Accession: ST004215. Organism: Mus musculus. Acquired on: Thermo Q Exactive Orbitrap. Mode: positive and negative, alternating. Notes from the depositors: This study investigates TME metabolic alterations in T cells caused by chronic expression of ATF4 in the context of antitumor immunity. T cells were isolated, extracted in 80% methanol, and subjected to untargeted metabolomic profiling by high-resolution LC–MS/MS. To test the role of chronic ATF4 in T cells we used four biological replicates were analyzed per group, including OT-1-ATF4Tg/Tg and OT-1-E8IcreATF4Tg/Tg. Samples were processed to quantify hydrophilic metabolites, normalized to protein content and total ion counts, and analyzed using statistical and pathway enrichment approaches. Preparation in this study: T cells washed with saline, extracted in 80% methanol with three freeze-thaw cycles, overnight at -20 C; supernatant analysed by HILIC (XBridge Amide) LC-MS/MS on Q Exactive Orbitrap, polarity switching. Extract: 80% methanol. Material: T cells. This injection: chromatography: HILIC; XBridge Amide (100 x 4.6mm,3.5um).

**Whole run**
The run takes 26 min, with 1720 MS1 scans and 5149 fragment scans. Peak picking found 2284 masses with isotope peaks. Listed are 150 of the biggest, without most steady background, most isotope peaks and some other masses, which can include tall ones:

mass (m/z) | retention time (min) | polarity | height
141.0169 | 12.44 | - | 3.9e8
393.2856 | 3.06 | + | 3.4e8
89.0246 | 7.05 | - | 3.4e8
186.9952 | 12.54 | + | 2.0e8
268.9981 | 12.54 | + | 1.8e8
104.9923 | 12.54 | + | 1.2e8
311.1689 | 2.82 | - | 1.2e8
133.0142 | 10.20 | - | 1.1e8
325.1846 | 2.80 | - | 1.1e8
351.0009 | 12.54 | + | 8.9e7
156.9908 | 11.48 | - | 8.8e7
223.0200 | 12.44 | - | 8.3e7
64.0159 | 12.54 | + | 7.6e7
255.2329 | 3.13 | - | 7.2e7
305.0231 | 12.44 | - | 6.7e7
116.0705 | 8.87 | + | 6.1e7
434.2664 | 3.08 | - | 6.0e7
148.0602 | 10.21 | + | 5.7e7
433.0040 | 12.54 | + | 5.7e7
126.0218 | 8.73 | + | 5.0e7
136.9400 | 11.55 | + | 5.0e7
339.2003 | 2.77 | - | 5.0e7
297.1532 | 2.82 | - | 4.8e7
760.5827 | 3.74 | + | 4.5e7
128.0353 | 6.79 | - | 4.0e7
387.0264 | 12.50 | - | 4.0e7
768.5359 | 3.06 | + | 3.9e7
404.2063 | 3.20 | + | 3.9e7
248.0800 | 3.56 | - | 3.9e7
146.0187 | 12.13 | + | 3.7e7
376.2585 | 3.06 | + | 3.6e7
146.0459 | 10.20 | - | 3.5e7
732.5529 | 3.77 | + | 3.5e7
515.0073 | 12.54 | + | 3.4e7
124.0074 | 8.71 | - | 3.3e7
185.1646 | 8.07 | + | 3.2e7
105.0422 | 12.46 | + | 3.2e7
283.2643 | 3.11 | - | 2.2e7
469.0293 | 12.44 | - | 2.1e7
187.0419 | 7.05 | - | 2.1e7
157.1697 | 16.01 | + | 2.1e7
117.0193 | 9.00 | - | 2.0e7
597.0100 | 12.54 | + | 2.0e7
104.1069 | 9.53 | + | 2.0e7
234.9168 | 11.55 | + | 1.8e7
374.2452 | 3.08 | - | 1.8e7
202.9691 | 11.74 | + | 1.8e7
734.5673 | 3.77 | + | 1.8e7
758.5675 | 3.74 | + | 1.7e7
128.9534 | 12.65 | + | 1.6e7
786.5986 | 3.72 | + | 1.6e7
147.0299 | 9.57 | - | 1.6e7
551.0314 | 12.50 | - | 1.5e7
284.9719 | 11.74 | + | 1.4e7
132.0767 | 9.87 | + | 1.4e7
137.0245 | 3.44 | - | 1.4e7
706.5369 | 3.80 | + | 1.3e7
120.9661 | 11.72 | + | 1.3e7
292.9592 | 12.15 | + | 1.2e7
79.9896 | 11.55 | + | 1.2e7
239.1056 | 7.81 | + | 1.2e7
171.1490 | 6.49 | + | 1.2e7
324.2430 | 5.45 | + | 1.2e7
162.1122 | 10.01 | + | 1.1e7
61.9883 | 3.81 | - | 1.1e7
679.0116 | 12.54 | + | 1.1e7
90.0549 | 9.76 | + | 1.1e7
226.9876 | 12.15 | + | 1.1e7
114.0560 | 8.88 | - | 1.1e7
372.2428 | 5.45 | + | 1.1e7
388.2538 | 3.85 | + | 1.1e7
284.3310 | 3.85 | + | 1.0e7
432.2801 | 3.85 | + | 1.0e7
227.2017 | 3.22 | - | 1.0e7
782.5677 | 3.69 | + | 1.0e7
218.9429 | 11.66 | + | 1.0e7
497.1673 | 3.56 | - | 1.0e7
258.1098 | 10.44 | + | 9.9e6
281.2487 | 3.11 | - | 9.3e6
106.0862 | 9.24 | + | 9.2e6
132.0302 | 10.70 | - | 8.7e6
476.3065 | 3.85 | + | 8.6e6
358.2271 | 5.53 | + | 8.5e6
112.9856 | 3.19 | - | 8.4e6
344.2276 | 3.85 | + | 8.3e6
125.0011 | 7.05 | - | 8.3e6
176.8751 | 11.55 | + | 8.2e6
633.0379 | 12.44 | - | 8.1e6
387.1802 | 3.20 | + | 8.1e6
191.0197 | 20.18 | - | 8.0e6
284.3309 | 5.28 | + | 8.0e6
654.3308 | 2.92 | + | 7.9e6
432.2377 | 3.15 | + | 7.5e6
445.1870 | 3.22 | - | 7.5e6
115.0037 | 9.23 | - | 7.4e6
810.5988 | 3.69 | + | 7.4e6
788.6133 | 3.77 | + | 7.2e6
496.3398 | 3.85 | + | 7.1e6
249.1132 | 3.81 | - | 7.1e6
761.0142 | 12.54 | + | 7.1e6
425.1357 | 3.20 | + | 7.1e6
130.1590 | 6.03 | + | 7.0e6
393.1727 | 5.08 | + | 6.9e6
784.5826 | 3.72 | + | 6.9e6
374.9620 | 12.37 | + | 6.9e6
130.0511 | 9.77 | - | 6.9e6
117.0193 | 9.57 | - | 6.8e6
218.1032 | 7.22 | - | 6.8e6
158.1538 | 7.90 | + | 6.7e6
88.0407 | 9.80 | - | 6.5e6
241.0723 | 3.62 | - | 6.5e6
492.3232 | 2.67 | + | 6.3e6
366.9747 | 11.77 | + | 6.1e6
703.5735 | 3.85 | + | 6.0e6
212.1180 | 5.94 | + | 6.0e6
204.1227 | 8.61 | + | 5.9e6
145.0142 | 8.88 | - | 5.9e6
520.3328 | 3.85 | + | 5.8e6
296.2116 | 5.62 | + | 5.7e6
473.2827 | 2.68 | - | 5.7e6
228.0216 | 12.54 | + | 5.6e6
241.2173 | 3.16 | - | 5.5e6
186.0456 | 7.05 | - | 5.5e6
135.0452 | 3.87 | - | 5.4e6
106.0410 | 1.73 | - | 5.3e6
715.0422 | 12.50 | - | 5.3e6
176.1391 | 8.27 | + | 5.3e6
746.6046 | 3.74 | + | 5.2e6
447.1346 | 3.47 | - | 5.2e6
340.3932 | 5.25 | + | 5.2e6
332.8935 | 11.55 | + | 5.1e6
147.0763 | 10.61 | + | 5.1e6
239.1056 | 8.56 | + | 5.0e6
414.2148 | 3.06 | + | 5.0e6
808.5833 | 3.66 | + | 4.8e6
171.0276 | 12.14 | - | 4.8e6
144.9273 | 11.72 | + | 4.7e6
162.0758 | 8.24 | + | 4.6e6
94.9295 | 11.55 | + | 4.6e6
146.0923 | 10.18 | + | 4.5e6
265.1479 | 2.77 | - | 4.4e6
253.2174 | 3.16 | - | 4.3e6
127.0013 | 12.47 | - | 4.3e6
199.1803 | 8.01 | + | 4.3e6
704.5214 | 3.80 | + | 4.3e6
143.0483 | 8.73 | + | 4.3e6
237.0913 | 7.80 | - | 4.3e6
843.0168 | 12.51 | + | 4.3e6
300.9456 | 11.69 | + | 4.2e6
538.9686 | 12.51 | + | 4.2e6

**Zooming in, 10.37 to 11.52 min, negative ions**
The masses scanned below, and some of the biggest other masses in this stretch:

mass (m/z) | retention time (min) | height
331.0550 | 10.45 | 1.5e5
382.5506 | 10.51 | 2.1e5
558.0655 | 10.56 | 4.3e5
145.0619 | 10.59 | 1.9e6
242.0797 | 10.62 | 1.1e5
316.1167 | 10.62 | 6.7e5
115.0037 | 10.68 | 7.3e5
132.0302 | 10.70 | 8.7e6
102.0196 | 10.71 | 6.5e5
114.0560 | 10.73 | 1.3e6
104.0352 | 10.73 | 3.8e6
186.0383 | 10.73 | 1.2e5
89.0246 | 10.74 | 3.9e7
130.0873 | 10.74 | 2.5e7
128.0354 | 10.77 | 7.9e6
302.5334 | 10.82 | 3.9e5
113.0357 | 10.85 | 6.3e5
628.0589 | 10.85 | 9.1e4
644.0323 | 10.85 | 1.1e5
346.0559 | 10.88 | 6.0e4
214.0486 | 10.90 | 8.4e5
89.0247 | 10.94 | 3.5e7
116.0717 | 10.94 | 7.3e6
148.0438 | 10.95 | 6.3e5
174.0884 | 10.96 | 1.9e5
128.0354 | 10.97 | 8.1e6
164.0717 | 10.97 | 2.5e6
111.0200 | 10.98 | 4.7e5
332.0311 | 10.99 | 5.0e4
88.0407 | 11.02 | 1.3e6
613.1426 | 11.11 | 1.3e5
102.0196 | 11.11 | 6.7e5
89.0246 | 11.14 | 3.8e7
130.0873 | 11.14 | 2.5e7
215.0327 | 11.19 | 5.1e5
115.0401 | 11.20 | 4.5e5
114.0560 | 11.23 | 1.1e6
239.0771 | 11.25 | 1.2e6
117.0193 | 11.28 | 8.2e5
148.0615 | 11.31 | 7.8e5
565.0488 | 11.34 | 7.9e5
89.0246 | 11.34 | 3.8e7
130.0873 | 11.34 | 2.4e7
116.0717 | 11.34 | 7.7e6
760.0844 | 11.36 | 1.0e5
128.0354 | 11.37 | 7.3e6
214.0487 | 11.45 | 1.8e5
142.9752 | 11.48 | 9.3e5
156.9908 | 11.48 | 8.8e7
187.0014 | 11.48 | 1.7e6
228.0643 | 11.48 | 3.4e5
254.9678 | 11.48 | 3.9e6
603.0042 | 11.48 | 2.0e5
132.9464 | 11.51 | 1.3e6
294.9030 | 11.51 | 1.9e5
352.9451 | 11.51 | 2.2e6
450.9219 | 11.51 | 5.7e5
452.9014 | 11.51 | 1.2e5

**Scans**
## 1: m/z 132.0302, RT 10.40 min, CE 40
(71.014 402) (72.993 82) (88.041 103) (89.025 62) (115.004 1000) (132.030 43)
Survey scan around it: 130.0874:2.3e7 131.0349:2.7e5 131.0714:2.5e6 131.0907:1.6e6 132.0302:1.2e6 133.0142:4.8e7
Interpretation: C4H7NO4, seen as [M-H]-; assigned to Aspartic acid, NC(CC(=O)O)C(=O)O. Class: Carboxylic acids and derivatives.
Structure candidates for C4H7NO4 [M-H]-, most likely first: Aspartic acid, NC(CC(=O)O)C(=O)O: 0.95; something else: 0.05
Peaks: 71.014 C3H3O2-; 72.993 C2HO3-; 88.041 C3H6NO2-; 89.025 C3H5O3-; 115.004 C4H3O4-; 132.030 C4H6NO4- (precursor)

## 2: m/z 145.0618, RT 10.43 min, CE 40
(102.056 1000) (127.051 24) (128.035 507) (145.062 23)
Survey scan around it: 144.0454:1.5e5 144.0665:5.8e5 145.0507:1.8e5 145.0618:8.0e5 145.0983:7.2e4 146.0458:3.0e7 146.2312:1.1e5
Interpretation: [M-H]- of C5H10N2O3, probably Glutamine, NC(=O)CCC(N)C(=O)O.
Structure candidates for C5H10N2O3 [M-H]-, most likely first: Glutamine, NC(=O)CCC(N)C(=O)O: 0.83; something else: 0.17
Peaks: 102.056 C4H8NO2-; 128.035 C5H6NO3-; 145.062 C5H9N2O3- (precursor)

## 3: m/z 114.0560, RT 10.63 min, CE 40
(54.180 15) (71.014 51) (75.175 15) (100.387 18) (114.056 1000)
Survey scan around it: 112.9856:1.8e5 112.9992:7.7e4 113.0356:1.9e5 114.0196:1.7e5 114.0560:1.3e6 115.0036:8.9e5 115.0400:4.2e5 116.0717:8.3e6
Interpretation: Likely formula C5H9NO2 ([M-H]-, ion C5H8NO2-). A better scan would help confirm this.
Peaks: 71.014 C3H3O2-; 114.056 C5H8NO2- (precursor)

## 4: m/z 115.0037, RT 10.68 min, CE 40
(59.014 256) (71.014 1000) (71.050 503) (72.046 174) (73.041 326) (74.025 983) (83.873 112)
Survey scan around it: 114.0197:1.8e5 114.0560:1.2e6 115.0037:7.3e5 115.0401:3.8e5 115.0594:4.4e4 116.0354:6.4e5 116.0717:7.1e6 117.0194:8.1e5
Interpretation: Tentatively Fumaric acid, O=C(O)C=CC(=O)O (C4H4O4, [M-H]-).

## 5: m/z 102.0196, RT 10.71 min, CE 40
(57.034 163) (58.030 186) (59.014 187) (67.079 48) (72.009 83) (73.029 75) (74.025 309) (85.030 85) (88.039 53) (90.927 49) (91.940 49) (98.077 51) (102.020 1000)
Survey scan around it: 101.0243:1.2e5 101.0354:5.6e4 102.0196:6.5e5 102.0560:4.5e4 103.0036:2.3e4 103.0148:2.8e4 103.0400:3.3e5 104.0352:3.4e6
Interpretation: Tentatively N-formylglycine, O=CNCC(=O)O (C3H5NO3, [M-H]-). Class: Carboxylic acids and derivatives.
Structure candidates for C3H5NO3 [M-H]-, most likely first: N-formylglycine, O=CNCC(=O)O: 0.69; something else: 0.31
Peaks: 58.030 C2H4NO-; 59.014 C2H3O2-; 72.009 C2H2NO2-; 74.025 C2H4NO2-; 102.020 C3H4NO3- (precursor)

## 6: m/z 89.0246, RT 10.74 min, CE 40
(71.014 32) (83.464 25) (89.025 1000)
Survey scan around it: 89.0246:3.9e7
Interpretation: Ion formula C3H5O3-; adduct and structure open. May be an in-source fragment.
Peaks: 71.014 C3H3O2-; 89.025 C3H5O3- (precursor)

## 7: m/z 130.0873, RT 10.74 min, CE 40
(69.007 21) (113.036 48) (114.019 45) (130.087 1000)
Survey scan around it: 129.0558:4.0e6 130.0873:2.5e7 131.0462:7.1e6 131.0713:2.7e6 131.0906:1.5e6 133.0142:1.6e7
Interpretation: Ion formula C6H12NO2-; adduct and structure open.

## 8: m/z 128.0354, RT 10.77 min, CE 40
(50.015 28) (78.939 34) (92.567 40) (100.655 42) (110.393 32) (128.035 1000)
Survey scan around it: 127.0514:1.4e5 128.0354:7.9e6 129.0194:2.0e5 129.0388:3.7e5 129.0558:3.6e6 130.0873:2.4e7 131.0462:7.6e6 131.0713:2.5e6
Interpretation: Tentative composition C5H6NO3-. A better scan would help confirm this.

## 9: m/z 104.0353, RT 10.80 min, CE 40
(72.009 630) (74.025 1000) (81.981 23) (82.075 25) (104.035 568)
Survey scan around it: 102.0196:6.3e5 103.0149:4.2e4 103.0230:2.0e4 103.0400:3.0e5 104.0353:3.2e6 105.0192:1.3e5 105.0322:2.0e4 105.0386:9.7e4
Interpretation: Likely formula C3H7NO3 ([M-H]-, ion C3H6NO3-).
Structure candidates for C3H7NO3 [M-H]-, most likely first: SERINE, NC(CO)C(=O)O: 0.22; 2,3-dihydroxypropanamide, NC(=O)C(O)CO: 0.07; something else: 0.71
Peaks: 72.009 C2H2NO2-; 74.025 C2H4NO2-; 104.035 C3H6NO3- (precursor)

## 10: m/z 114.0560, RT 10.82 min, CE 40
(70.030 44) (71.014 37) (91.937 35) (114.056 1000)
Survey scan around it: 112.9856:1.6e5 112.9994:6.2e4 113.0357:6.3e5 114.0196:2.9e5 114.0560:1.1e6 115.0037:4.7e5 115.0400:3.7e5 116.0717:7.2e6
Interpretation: Likely formula C5H9NO2 ([M-H]-, ion C5H8NO2-).
Peaks: 70.030 C3H4NO-; 71.014 C3H3O2-; 114.056 C5H8NO2- (precursor)

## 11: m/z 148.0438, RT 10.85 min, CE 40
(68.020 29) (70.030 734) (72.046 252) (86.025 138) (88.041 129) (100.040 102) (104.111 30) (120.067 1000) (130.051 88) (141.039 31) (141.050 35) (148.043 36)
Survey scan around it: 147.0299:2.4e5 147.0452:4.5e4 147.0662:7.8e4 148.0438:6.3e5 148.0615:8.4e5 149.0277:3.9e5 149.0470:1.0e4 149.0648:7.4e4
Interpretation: Ion formula C5H10NO2S-; adduct and structure open. Class: Carboxylic acids and derivatives. The spectrum may be mixed.
Peaks: 70.030 C3H4NO-; 72.046 C3H6NO-; 86.025 C3H4NO2-; 88.041 C3H6NO2-; 100.040 C4H6NO2-; 148.043 C5H10NO2S- (precursor)

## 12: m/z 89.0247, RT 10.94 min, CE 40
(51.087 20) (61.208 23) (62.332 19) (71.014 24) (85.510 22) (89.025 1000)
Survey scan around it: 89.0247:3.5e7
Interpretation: Ion formula C3H5O3-; adduct and structure open. May be an in-source fragment.

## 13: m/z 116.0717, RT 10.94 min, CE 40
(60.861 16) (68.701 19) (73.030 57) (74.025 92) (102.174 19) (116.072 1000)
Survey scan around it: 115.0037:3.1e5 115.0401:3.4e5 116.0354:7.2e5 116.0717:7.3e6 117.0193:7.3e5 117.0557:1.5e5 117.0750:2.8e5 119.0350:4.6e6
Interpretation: Ion formula C5H10NO2-; adduct and structure open. Class: Carboxylic acids and derivatives.
Peaks: 73.030 C3H5O2-; 74.025 C2H4NO2-; 116.072 C5H10NO2- (precursor)

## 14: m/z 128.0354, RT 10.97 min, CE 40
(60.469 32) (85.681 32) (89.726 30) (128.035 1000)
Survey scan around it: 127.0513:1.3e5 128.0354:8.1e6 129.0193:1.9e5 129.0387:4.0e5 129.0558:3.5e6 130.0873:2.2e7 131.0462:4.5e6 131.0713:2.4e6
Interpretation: Tentative composition C5H6NO3-. A better scan would help confirm this.

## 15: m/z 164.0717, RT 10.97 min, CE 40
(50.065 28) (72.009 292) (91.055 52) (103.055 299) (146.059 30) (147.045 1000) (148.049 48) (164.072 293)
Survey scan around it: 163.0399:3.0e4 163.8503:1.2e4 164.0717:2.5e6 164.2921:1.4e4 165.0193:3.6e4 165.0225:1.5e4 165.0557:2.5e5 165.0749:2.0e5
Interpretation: [M-H]- of C9H11NO2, probably Phenylalanine, NC(Cc1ccccc1)C(=O)O. Class: Carboxylic acids and derivatives.
Structure candidates for C9H11NO2 [M-H]-, most likely first: Phenylalanine, NC(Cc1ccccc1)C(=O)O: 0.74; something else: 0.26
Peaks: 72.009 C2H2NO2-; 91.055 C7H7- (*Cc1ccccc1); 103.055 C8H7-; 147.045 C9H7O2-; 164.072 C9H10NO2- (precursor)

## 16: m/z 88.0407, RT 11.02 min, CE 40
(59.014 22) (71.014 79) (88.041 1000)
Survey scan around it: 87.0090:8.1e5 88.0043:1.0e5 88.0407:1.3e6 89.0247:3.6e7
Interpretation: Ion formula C3H6NO2-; adduct and structure open. May be an in-source fragment.
Peaks: 59.014 C2H3O2-; 71.014 C3H3O2-; 88.041 C3H6NO2- (precursor)

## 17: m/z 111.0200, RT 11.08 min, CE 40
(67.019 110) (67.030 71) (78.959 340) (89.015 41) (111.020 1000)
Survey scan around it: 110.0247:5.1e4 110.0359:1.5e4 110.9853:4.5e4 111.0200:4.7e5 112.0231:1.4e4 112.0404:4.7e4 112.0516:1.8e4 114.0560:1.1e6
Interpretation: Ion formula C4H3N2O2-; adduct and structure open.

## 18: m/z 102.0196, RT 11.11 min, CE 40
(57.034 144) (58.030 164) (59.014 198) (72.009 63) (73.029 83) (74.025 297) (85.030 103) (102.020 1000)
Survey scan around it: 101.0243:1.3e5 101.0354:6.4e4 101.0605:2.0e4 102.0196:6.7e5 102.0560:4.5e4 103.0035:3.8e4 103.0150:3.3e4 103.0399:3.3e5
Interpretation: Tentatively N-formylglycine, O=CNCC(=O)O (C3H5NO3, [M-H]-). Class: Carboxylic acids and derivatives.
Structure candidates for C3H5NO3 [M-H]-, most likely first: N-formylglycine, O=CNCC(=O)O: 0.70; something else: 0.30
Peaks: 58.030 C2H4NO-; 59.014 C2H3O2-; 72.009 C2H2NO2-; 74.025 C2H4NO2-; 102.020 C3H4NO3- (precursor)

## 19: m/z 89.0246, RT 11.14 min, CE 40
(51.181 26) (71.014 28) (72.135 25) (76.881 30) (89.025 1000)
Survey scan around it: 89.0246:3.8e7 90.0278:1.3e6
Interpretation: Ion formula C3H5O3-; adduct and structure open. May be an in-source fragment.

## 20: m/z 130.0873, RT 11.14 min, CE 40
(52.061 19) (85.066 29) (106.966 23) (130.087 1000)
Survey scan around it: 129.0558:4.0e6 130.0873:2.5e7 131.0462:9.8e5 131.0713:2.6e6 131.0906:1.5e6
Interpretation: Ion formula C6H12NO2-; adduct and structure open.

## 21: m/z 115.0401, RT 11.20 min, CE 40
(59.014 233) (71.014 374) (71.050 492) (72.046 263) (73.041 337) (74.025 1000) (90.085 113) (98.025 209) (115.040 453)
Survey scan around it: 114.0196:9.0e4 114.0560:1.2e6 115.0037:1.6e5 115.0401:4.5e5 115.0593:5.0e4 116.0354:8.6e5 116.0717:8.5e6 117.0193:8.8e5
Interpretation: Ion formula C5H7O3-; adduct and structure open.

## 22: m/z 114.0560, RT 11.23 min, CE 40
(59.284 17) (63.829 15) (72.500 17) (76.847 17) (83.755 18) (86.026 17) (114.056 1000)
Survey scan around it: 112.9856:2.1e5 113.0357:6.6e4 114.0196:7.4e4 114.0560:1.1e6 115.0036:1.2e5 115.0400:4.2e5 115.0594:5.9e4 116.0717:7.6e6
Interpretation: Tentative composition C5H8NO2-. A better scan would help confirm this.

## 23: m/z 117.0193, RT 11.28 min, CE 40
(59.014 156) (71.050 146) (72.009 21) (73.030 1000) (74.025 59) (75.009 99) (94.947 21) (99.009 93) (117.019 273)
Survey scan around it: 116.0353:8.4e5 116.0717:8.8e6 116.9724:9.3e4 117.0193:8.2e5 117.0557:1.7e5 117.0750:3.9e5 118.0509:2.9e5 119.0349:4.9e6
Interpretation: [M-H]- of C4H6O4, probably Succinic acid, O=C(O)CCC(=O)O.
Structure candidates for C4H6O4 [M-H]-, most likely first: Succinic acid, O=C(O)CCC(=O)O: 0.77; something else: 0.23
Peaks: 59.014 C2H3O2- acetate or sugar cross-ring ion; 73.030 C3H5O2-; 75.009 C2H3O3-; 99.009 C4H3O3-; 117.019 C4H5O4- (precursor)

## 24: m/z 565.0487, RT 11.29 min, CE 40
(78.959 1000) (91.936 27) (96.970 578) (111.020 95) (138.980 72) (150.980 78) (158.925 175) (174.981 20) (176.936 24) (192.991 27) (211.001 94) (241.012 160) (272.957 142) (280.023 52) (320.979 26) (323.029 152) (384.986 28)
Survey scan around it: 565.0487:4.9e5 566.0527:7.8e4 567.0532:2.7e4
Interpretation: Likely formula C15H24N2O17P2 ([M-H]-, ion C15H23N2O17P2-).
Peaks: 78.959 O3P-; 96.970 H2O4P-; 111.020 C4H3N2O2-; 138.980 C2H4O5P-; 150.980 C3H4O5P-; 211.001 C5H8O7P-; 241.012 C6H10O8P-; 280.023 C8H11NO8P-; 323.029 C9H12N2O9P-

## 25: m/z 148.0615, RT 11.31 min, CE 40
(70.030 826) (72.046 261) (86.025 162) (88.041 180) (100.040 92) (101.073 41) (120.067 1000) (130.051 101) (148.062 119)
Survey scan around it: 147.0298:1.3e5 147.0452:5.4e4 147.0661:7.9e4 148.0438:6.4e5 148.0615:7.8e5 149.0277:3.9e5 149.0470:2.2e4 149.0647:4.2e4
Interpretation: Ion formula C5H10NO4-; adduct and structure open.
Peaks: 70.030 C3H4NO-; 72.046 C3H6NO-; 86.025 C3H4NO2-; 88.041 C3H6NO2-; 100.040 C4H6NO2-; 120.067 C4H10NO3-; 130.051 C5H8NO3-; 148.062 C5H10NO4- (precursor)

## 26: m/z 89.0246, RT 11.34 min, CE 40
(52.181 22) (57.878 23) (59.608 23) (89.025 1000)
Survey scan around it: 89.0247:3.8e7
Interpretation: Ion formula C3H5O3-; adduct and structure open. May be an in-source fragment.

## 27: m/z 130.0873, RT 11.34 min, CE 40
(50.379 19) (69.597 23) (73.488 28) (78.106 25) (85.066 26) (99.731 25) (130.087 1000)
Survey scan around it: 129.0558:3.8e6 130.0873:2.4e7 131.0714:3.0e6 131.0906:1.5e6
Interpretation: Ion formula C6H12NO2-; adduct and structure open. A better scan would help confirm this.

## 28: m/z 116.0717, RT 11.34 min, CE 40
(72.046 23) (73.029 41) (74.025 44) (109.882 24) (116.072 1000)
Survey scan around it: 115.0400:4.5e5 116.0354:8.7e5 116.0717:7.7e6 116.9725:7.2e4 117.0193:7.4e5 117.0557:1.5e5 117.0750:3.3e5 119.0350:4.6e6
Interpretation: Ion formula C5H10NO2-; adduct and structure open.
Peaks: 72.046 C3H6NO-; 73.029 C3H5O2-; 74.025 C2H4NO2-; 116.072 C5H10NO2- (precursor)

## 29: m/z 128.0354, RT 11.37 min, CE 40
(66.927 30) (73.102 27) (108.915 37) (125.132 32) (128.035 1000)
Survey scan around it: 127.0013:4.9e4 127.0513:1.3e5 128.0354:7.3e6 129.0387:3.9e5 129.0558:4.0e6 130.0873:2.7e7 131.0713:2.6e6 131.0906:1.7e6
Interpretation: Tentative composition C5H6NO3-.

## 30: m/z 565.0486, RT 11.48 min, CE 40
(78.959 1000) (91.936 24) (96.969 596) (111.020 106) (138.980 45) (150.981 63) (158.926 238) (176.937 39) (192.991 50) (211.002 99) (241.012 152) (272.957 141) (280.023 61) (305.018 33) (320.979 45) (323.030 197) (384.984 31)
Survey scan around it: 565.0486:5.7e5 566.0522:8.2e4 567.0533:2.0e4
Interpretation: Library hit: Uridine diphosphate glucose; C15H24N2O17P2; [M-H]-; c1(O)ccn(C2OC(COP(=O)(O)OP(=O)(O)OC3OC(CO)C(O)C(O)C3O)C(O)C2O)c(=O)n1. Stereochemistry is not determined.
Peaks: 78.959 O3P-; 96.969 H2O4P-; 111.020 C4H3N2O2-; 138.980 C2H4O5P-; 150.981 C3H4O5P-; 192.991 C5H6O6P-; 211.002 C5H8O7P-; 241.012 C6H10O8P-; 272.957 C5H7O9P2-; 280.023 C8H11NO8P-; 305.018 C9H10N2O8P-; 320.979 C6H11O11P2-; 384.984 C9H11N2O11P2-

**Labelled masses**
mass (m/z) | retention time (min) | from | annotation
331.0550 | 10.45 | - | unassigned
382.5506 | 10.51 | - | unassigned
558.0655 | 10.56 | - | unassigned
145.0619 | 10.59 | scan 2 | likely Glutamine, C5H10N2O3 [M-H]-
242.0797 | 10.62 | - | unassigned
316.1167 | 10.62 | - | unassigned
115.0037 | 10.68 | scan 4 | tentatively Fumaric acid, C4H4O4 [M-H]-
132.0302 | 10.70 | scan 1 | Aspartic acid, C4H7NO4 [M-H]-
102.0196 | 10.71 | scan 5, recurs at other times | tentatively N-formylglycine, C3H5NO3 [M-H]- (perhaps background, or a peak's tail)
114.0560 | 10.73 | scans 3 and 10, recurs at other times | probably C5H9NO2 [M-H]- (perhaps background, or a peak's tail)
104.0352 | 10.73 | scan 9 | probably C3H7NO3 [M-H]-
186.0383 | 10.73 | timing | probably [M-H+CH3COONa]- of the molecule that gives 104.0352 (C3H7NO3)
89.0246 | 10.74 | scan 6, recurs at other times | probably C3H5O3- (perhaps background, or a peak's tail)
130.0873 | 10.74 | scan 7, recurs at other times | probably C6H12NO2- (perhaps background, or a peak's tail)
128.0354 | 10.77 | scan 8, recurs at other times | tentatively C5H6NO3- (perhaps background, or a peak's tail)
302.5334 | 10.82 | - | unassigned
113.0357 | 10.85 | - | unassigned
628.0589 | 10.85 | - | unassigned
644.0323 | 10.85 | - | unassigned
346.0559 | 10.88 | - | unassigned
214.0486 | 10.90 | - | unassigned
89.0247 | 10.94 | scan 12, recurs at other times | probably C3H5O3- (perhaps background, or a peak's tail)
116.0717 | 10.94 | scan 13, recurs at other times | C5H10NO2- (perhaps background, or a peak's tail)
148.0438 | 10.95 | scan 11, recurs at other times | C5H10NO2S- (the spectrum may be mixed) (perhaps background, or a peak's tail)
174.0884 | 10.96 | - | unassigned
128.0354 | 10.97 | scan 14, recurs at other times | tentatively C5H6NO3- (perhaps background, or a peak's tail)
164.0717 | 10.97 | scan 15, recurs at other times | likely Phenylalanine, C9H11NO2 [M-H]- (perhaps background, or a peak's tail)
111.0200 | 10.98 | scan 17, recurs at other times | probably C4H3N2O2- (perhaps background, or a peak's tail)
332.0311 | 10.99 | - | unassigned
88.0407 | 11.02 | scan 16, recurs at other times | C3H6NO2- (perhaps background, or a peak's tail)
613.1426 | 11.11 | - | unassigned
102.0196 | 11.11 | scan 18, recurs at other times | tentatively N-formylglycine, C3H5NO3 [M-H]- (perhaps background, or a peak's tail)
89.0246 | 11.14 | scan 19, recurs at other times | probably C3H5O3- (perhaps background, or a peak's tail)
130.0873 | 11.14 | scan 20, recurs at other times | probably C6H12NO2- (perhaps background, or a peak's tail)
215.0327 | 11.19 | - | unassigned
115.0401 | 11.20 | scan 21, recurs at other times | probably C5H7O3- (perhaps background, or a peak's tail)
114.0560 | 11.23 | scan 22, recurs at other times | tentatively C5H8NO2- (perhaps background, or a peak's tail)
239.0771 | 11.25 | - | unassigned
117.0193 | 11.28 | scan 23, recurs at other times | likely Succinic acid, C4H6O4 [M-H]- (perhaps background, or a peak's tail)
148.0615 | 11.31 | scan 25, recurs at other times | C5H10NO4- (perhaps background, or a peak's tail)
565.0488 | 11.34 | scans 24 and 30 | putatively Uridine diphosphate glucose or an isomer, C15H24N2O17P2 [M-H]-
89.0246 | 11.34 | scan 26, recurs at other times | probably C3H5O3- (perhaps background, or a peak's tail)
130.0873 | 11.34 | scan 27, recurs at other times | probably C6H12NO2- (perhaps background, or a peak's tail)
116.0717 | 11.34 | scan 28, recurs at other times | C5H10NO2- (perhaps background, or a peak's tail)
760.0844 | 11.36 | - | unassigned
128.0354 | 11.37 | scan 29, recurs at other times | tentatively C5H6NO3- (perhaps background, or a peak's tail)
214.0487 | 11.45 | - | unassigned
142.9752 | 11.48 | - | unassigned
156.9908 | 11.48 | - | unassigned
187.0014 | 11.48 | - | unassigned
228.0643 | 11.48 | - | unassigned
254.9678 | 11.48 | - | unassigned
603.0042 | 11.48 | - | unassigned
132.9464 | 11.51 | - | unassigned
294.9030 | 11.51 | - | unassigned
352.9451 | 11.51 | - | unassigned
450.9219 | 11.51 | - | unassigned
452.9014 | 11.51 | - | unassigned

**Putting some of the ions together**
- At 10.73 min, 2 masses probably come from one molecule, C3H7NO3: 104.0352 [M-H]- and 186.0383 [M-H+CH3COONa]-.